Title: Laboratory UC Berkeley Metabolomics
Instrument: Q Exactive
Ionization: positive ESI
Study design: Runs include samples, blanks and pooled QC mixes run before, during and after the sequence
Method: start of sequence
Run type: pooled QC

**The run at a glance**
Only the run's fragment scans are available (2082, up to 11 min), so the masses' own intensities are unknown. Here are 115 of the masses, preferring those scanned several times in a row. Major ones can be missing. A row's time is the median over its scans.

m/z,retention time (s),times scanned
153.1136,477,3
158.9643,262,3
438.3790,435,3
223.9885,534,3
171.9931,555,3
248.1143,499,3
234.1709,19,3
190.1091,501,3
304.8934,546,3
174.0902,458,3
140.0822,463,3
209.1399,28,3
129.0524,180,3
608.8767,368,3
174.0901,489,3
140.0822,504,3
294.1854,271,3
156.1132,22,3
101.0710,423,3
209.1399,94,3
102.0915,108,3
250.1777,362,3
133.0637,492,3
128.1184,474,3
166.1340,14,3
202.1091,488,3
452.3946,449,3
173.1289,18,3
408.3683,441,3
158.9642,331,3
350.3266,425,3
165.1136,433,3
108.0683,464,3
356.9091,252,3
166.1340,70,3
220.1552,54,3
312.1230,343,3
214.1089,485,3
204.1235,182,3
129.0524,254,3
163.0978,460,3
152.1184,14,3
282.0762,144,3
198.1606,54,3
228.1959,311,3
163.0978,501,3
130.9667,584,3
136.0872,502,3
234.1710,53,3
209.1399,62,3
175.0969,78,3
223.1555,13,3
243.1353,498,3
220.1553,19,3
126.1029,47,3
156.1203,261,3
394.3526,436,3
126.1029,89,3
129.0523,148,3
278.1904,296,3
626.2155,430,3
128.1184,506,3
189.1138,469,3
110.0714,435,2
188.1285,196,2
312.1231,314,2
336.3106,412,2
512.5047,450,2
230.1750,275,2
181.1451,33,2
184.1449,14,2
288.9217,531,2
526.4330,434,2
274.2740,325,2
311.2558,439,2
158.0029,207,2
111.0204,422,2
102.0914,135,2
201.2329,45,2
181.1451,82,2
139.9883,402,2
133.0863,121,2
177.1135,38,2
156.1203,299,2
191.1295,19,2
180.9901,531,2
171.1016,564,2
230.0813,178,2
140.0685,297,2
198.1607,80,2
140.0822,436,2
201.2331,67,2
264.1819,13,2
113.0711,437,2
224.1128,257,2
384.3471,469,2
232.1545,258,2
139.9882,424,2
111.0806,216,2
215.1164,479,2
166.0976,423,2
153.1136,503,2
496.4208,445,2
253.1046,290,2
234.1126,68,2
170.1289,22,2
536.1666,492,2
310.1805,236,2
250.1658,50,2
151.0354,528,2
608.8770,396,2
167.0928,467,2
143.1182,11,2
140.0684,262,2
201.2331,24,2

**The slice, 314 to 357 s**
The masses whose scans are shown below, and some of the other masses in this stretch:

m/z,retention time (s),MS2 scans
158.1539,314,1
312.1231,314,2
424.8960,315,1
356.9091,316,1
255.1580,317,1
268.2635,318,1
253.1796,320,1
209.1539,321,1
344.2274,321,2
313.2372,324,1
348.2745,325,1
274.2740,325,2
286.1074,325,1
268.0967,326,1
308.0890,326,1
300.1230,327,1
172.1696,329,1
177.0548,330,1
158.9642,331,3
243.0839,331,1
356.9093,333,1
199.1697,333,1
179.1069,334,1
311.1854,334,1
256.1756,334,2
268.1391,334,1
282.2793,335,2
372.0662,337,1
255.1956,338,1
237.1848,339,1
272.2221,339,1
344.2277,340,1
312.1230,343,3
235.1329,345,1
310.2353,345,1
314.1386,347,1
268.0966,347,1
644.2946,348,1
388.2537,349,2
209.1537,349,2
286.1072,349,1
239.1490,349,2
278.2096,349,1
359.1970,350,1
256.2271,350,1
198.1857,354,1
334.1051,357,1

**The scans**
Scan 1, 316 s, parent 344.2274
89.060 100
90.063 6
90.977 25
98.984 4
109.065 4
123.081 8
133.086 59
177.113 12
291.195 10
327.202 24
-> [M+NH4]+ of C14H30O8: heptaethylene glycol, OCCOCCOCCOCCOCCOCCOCCO. Class: Organooxygen compounds.
Structure candidates for C14H30O8 [M+NH4]+, most likely first: heptaethylene glycol, OCCOCCOCCOCCOCCOCCOCCO (0.92); something else (0.08)
Peak assignments: 327.202: C14H31O8+ loss of NH3; 177.113: C8H17O4+; 133.086: C6H13O3+; 123.081: C8H11O+; 109.065: C7H9O+; 89.060: C4H9O2+

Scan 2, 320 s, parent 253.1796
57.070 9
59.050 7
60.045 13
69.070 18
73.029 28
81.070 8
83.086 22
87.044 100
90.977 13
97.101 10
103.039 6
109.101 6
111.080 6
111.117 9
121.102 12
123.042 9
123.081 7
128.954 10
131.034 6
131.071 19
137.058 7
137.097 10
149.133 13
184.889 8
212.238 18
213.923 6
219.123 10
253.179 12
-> The ion is C15H25O3+.
Peak assignments: 253.179: C15H25O3+ precursor; 149.133: C11H17+; 137.097: C9H13O+; 131.071: C6H11O3+; 123.081: C8H11O+; 121.102: C9H13+; 111.117: C8H15+; 111.080: C7H11O+; 109.101: C8H13+; 103.039: C4H7O3+; 97.101: C7H13+; 87.044: C4H7O2+; 83.086: C6H11+; 81.070: C6H9+; 73.029: C3H5O2+; 69.070: C5H9+; 59.050: C3H7O+; 57.070: C4H9+

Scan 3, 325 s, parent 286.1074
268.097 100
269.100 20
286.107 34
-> [M+H]+ of C16H15NO4, probably Coumarin 343, O=C(O)c1cc2cc3c4c(c2oc1=O)CCCN4CCC3. Class: Coumarins and derivatives.
Structure candidates for C16H15NO4 [M+H]+, most likely first: Coumarin 343, O=C(O)c1cc2cc3c4c(c2oc1=O)CCCN4CCC3 (0.82); something else (0.18)
Peak assignments: 286.107: C16H16NO4+ precursor; 268.097: C16H14NO3+ loss of H2O

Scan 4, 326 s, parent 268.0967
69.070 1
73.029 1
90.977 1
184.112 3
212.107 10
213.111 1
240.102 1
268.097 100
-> The ion is C16H14NO3+. Class: Coumarins and derivatives.
Peak assignments: 268.097: C16H14NO3+ precursor; 240.102: C15H14NO2+ loss of CO; 212.107: C14H14NO+ loss of C2O2; 184.112: C13H14N+ loss of C3O3; 73.029: C3H5O2+

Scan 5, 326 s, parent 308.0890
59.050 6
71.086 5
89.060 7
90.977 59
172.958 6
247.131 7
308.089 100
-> Appears at about the same time as scan 3, and together they fit one molecule, C16H15NO4, as [M+H]+ there and [M+Na]+ here. The ion is then C16H15NNaO4+.

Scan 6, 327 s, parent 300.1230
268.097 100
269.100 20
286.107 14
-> Likely formula C17H17NO4 ([M+H]+, ion C17H18NO4+). Class: Coumarins and derivatives.
Structure candidates for C17H17NO4 [M+H]+, most likely first: COC(=O)c1cc2cc3c4c(c2oc1=O)CCCN4CCC3 (in silico) (0.20); something else (0.80)
Peak assignments: 286.107: C16H16NO4+ loss of CH2; 268.097: C16H14NO3+ loss of CH4O

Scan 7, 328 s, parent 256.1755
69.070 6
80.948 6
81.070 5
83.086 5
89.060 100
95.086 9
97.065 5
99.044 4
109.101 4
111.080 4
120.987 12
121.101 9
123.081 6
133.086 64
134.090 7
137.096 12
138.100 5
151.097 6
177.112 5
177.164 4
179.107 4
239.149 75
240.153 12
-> [M+NH4]+ of C10H22O6, probably pentaethylene glycol, OCCOCCOCCOCCOCCO. Class: Organooxygen compounds.
Structure candidates for C10H22O6 [M+NH4]+, most likely first: pentaethylene glycol, OCCOCCOCCOCCOCCO (0.86); something else (0.14)
Peak assignments: 239.149: C10H23O6+ loss of NH3; 177.112: C8H17O4+; 151.097: C6H15O4+; 137.096: C9H13O+; 133.086: C6H13O3+; 123.081: C8H11O+; 121.101: C9H13+; 111.080: C7H11O+; 109.101: C8H13+; 99.044: C5H7O2+; 97.065: C6H9O+; 95.086: C7H11+; 89.060: C4H9O2+; 83.086: C6H11+; 81.070: C6H9+; 69.070: C5H9+

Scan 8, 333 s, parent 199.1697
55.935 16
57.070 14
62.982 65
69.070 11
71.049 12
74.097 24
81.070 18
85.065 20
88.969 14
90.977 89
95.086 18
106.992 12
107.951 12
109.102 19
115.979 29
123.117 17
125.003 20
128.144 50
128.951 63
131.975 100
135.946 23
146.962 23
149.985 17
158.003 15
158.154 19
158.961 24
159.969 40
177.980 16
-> Likely formula C12H22O2 ([M+H]+, ion C12H23O2+). Much of the strong signal is not assigned to this ion.

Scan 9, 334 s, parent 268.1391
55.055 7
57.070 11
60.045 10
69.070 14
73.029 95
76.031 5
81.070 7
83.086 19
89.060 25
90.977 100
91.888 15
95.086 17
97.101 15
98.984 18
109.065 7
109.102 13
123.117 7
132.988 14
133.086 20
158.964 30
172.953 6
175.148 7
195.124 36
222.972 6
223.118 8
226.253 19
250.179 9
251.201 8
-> Ion formula probably C10H22NO7+.
Peak assignments: 223.118: C9H19O6+ loss of CH3NO; 195.124: C8H19O5+ loss of C2H3NO2; 133.086: C6H13O3+; 123.117: C9H15+; 109.102: C8H13+; 109.065: C7H9O+; 97.101: C7H13+; 95.086: C7H11+; 89.060: C4H9O2+; 83.086: C6H11+; 81.070: C6H9+; 73.029: C3H5O2+; 69.070: C5H9+; 57.070: C4H9+; 55.055: C4H7+

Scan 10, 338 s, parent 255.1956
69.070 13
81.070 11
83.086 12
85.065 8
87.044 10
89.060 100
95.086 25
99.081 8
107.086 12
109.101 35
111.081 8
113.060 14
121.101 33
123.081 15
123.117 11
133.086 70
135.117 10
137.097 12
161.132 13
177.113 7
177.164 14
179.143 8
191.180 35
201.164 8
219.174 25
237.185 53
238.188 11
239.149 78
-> The ion is C15H27O3+. This ion alone may not settle the call.
Peak assignments: 237.185: C15H25O2+ loss of H2O; 219.174: C15H23O+ loss of 2 H2O; 201.164: C15H21+ loss of 3 H2O; 191.180: C14H23+ loss of CH2O2 + H2O; 179.143: C12H19O+ loss of C3H8O2; 177.164: C13H21+ loss of C2H6O3; 161.132: C12H17+; 137.097: C9H13O+; 135.117: C10H15+; 123.117: C9H15+; 123.081: C8H11O+; 121.101: C9H13+; 113.060: C6H9O2+; 111.081: C7H11O+; 109.101: C8H13+; 107.086: C8H11+; 99.081: C6H11O+; 95.086: C7H11+; 87.044: C4H7O2+; 85.065: C5H9O+; 83.086: C6H11+; 81.070: C6H9+; 69.070: C5H9+

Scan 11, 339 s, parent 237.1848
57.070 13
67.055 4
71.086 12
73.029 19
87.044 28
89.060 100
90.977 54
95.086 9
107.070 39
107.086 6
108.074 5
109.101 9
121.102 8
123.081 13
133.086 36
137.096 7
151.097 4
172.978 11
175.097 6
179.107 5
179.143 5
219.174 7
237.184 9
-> Likely formula C15H24O2 ([M+H]+, ion C15H25O2+).
Peak assignments: 237.184: C15H25O2+ precursor; 219.174: C15H23O+ loss of H2O; 179.143: C12H19O+ loss of C3H6O; 179.107: C11H15O2+ loss of C4H10; 137.096: C9H13O+; 123.081: C8H11O+; 121.102: C9H13+; 109.101: C8H13+; 107.086: C8H11+; 95.086: C7H11+; 87.044: C4H7O2+; 73.029: C3H5O2+; 71.086: C5H11+; 67.055: C5H7+; 57.070: C4H9+

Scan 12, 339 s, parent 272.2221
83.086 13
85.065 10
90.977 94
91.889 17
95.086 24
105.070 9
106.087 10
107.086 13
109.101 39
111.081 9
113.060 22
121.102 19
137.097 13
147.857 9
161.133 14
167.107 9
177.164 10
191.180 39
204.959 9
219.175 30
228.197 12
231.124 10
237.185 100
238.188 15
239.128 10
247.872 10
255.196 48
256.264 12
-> Likely formula C15H26O3 ([M+NH4]+, ion C15H30NO3+).
Peak assignments: 255.196: C15H27O3+ loss of NH3; 237.185: C15H25O2+ loss of H2O + NH3; 219.175: C15H23O+ loss of 2 H2O + NH3; 191.180: C14H23+; 177.164: C13H21+; 161.133: C12H17+; 137.097: C9H13O+; 121.102: C9H13+; 113.060: C6H9O2+; 111.081: C7H11O+; 109.101: C8H13+; 107.086: C8H11+; 105.070: C8H9+; 95.086: C7H11+; 85.065: C5H9O+; 83.086: C6H11+

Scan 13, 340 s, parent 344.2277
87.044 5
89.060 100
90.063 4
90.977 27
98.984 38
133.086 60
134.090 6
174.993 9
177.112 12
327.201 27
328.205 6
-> [M+NH4]+ of C14H30O8: heptaethylene glycol, OCCOCCOCCOCCOCCOCCOCCO. Class: Organooxygen compounds.
Structure candidates for C14H30O8 [M+NH4]+, most likely first: heptaethylene glycol, OCCOCCOCCOCCOCCOCCOCCO (0.94); something else (0.06)
Peak assignments: 327.201: C14H31O8+ loss of NH3; 177.112: C8H17O4+; 133.086: C6H13O3+; 89.060: C4H9O2+; 87.044: C4H7O2+

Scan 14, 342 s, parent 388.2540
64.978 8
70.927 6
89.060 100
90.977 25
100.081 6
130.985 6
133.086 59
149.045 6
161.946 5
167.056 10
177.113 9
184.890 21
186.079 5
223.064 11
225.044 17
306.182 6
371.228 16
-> [M+NH4]+ of C16H34O9, probably Octaethylene glycol, OCCOCCOCCOCCOCCOCCOCCOCCO. Class: Organooxygen compounds.
Structure candidates for C16H34O9 [M+NH4]+, most likely first: Octaethylene glycol, OCCOCCOCCOCCOCCOCCOCCOCCO (0.86); something else (0.14)
Peak assignments: 371.228: C16H35O9+ loss of NH3; 177.113: C8H17O4+; 167.056: C5H11O6+; 149.045: C5H9O5+; 133.086: C6H13O3+; 89.060: C4H9O2+

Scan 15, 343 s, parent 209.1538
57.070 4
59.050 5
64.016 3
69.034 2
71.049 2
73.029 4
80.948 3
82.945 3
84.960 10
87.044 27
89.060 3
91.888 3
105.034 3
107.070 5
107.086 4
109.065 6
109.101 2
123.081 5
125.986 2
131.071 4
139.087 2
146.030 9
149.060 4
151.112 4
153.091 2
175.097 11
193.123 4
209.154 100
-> The ion is C13H21O2+.
Peak assignments: 209.154: C13H21O2+ precursor; 193.123: C12H17O2+ loss of CH4; 153.091: C9H13O2+ loss of C4H8; 151.112: C10H15O+ loss of C3H6O; 123.081: C8H11O+ loss of C5H10O; 109.101: C8H13+; 109.065: C7H9O+; 107.086: C8H11+; 105.034: C7H5O+; 87.044: C4H7O2+; 73.029: C3H5O2+; 71.049: C4H7O+; 69.034: C4H5O+; 59.050: C3H7O+; 57.070: C4H9+

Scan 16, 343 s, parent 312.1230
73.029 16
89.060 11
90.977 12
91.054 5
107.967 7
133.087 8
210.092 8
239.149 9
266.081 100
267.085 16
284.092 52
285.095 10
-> Likely formula C18H17NO4 ([M+H]+, ion C18H18NO4+).
Peak assignments: 284.092: C16H14NO4+ loss of C2H4; 266.081: C16H12NO3+ loss of C2H6O; 210.092: C14H12NO+; 91.054: C7H7+; 73.029: C3H5O2+

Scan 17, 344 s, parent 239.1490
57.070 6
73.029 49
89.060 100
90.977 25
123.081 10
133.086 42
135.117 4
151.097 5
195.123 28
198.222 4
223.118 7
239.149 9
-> The ion is C10H23O6+. Class: Organooxygen compounds. Possibly formed in the source.
Peak assignments: 239.149: C10H23O6+ precursor; 223.118: C9H19O6+ loss of CH4; 195.123: C8H19O5+ loss of C2H4O; 151.097: C6H15O4+ loss of C4H8O2; 133.086: C6H13O3+; 123.081: C8H11O+; 89.060: C4H9O2+; 73.029: C3H5O2+; 57.070: C4H9+

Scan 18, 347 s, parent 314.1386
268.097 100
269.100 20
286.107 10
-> [M+H]+ of C18H19NO4: Coumarin 314, CCOC(=O)c1cc2cc3c4c(c2oc1=O)CCCN4CCC3. Class: Coumarins and derivatives.
Structure candidates for C18H19NO4 [M+H]+, most likely first: Coumarin 314, CCOC(=O)c1cc2cc3c4c(c2oc1=O)CCCN4CCC3 (0.93); something else (0.07)
Peak assignments: 286.107: C16H16NO4+ loss of C2H4; 268.097: C16H14NO3+ loss of C2H6O

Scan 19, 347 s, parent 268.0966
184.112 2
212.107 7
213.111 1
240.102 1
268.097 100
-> The ion is C16H14NO3+. Class: Coumarins and derivatives.
Peak assignments: 268.097: C16H14NO3+ precursor; 240.102: C15H14NO2+ loss of CO; 212.107: C14H14NO+ loss of C2O2; 184.112: C13H14N+ loss of C3O3

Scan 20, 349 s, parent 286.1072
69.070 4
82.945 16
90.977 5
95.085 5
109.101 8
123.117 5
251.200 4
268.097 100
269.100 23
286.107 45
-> The ion is C16H16NO4+. Class: Coumarins and derivatives.
Peak assignments: 286.107: C16H16NO4+ precursor; 268.097: C16H14NO3+ loss of H2O; 95.085: C7H11+; 69.070: C5H9+

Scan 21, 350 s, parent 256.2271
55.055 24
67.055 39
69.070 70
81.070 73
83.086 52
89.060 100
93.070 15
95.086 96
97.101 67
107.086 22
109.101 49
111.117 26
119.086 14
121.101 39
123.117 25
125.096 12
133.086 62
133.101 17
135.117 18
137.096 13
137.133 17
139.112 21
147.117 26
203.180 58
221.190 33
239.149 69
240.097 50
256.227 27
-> Ion formula probably C15H30NO2+.
Peak assignments: 256.227: C15H30NO2+ precursor; 221.190: C15H25O+ loss of H2O + NH3; 203.180: C15H23+ loss of 2 H2O + NH3; 139.112: C9H15O+; 137.133: C10H17+; 137.096: C9H13O+; 135.117: C10H15+; 133.101: C10H13+; 125.096: C8H13O+; 123.117: C9H15+; 121.101: C9H13+; 119.086: C9H11+; 111.117: C8H15+; 109.101: C8H13+; 107.086: C8H11+; 97.101: C7H13+; 95.086: C7H11+; 93.070: C7H9+; 83.086: C6H11+; 81.070: C6H9+; 69.070: C5H9+; 67.055: C5H7+; 55.055: C4H7+

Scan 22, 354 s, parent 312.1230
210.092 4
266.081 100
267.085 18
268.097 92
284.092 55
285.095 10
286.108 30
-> The ion is C18H18NO4+.
Peak assignments: 286.108: C16H16NO4+ loss of C2H2; 284.092: C16H14NO4+ loss of C2H4; 268.097: C16H14NO3+ loss of C2H4O; 266.081: C16H12NO3+ loss of C2H6O; 210.092: C14H12NO+

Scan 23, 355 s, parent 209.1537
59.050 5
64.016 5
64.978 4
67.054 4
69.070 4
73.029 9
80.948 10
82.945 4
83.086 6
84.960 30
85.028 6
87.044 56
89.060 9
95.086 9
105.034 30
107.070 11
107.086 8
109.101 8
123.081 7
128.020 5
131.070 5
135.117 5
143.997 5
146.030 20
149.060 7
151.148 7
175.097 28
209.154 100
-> The ion is C13H21O2+.
Structure candidates for C13H20O2 [M+H]+, most likely first: CC(=O)C=CC12OC1(C)CCCC2(C)C (0.24); Carvyl propionate, C=C(C)C1CC=C(C)C(OC(=O)CC)C1 (0.03); something else (0.73)
Peak assignments: 209.154: C13H21O2+ precursor; 151.148: C11H19+ loss of C2H2O2; 135.117: C10H15+ loss of C3H6O2; 123.081: C8H11O+ loss of C5H10O; 109.101: C8H13+; 107.086: C8H11+; 105.034: C7H5O+; 95.086: C7H11+; 87.044: C4H7O2+; 85.028: C4H5O2+; 83.086: C6H11+; 73.029: C3H5O2+; 69.070: C5H9+; 67.054: C5H7+; 59.050: C3H7O+

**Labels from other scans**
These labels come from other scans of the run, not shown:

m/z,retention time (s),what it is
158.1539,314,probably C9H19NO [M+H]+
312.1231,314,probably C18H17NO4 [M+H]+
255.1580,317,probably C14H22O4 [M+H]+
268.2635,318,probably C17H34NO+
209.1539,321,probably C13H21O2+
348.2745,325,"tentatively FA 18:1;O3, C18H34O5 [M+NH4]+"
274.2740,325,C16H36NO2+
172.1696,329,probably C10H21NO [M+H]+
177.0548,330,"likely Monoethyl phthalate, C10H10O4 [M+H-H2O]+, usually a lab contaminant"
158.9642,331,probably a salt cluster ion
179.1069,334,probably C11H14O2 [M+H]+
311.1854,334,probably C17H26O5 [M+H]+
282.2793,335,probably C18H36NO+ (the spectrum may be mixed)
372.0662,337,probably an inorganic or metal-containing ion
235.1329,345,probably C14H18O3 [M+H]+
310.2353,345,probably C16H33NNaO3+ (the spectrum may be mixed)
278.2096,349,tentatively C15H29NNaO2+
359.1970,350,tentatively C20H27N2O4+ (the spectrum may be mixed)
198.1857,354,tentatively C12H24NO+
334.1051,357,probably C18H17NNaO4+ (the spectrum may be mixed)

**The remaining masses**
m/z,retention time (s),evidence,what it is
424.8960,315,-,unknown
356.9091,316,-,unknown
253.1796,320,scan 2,C15H25O3+
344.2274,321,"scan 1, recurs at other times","heptaethylene glycol, C14H30O8 [M+NH4]+, usually a lab contaminant (perhaps background, or a peak's tail)"
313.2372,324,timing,probably [M+H-H2O]+ of the molecule that gives 348.2745 (tentatively FA 18:1;O3)
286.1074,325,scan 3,"likely Coumarin 343, C16H15NO4 [M+H]+, usually a lab contaminant"
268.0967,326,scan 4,C16H14NO3+
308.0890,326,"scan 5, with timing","probably [M+Na]+ of the molecule that gives 286.1074 (likely Coumarin 343), usually a lab contaminant"
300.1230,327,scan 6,probably C17H17NO4 [M+H]+
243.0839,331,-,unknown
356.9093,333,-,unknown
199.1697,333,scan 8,probably C12H22O2 [M+H]+ (the spectrum may be mixed)
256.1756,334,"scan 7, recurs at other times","likely pentaethylene glycol, C10H22O6 [M+NH4]+, usually a lab contaminant (perhaps background, or a peak's tail)"
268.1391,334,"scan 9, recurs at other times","tentatively C10H22NO7+ (perhaps background, or a peak's tail)"
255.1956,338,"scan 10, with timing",probably [M+H]+ of the molecule that gives 272.2221 (C15H26O3)
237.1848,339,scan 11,probably C15H24O2 [M+H]+
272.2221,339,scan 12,probably C15H26O3 [M+NH4]+
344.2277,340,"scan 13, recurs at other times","heptaethylene glycol, C14H30O8 [M+NH4]+, usually a lab contaminant (perhaps background, or a peak's tail)"
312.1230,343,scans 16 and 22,probably C18H17NO4 [M+H]+
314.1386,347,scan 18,"Coumarin 314, C18H19NO4 [M+H]+, usually a lab contaminant"
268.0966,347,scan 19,C16H14NO3+
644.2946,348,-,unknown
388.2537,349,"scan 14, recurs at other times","likely Octaethylene glycol, C16H34O9 [M+NH4]+, usually a lab contaminant (perhaps background, or a peak's tail)"
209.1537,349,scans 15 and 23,C13H21O2+
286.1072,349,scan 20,C16H16NO4+
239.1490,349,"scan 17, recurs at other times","C10H23O6+ (perhaps background, or a peak's tail)"
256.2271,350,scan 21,tentatively C15H30NO2+

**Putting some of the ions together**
- At 325 s, 2 masses probably come from one molecule, tentatively FA 18:1;O3 (C18H34O5): 348.2745 [M+NH4]+ and 313.2372 [M+H-H2O]+.
- At 325 s, 2 masses probably come from one molecule, likely Coumarin 343 (C16H15NO4), usually a lab contaminant: 286.1074 [M+H]+ and 308.0890 [M+Na]+.
- At 339 s, 2 masses probably come from one molecule, C15H26O3: 272.2221 [M+NH4]+ and 255.1956 [M+H]+.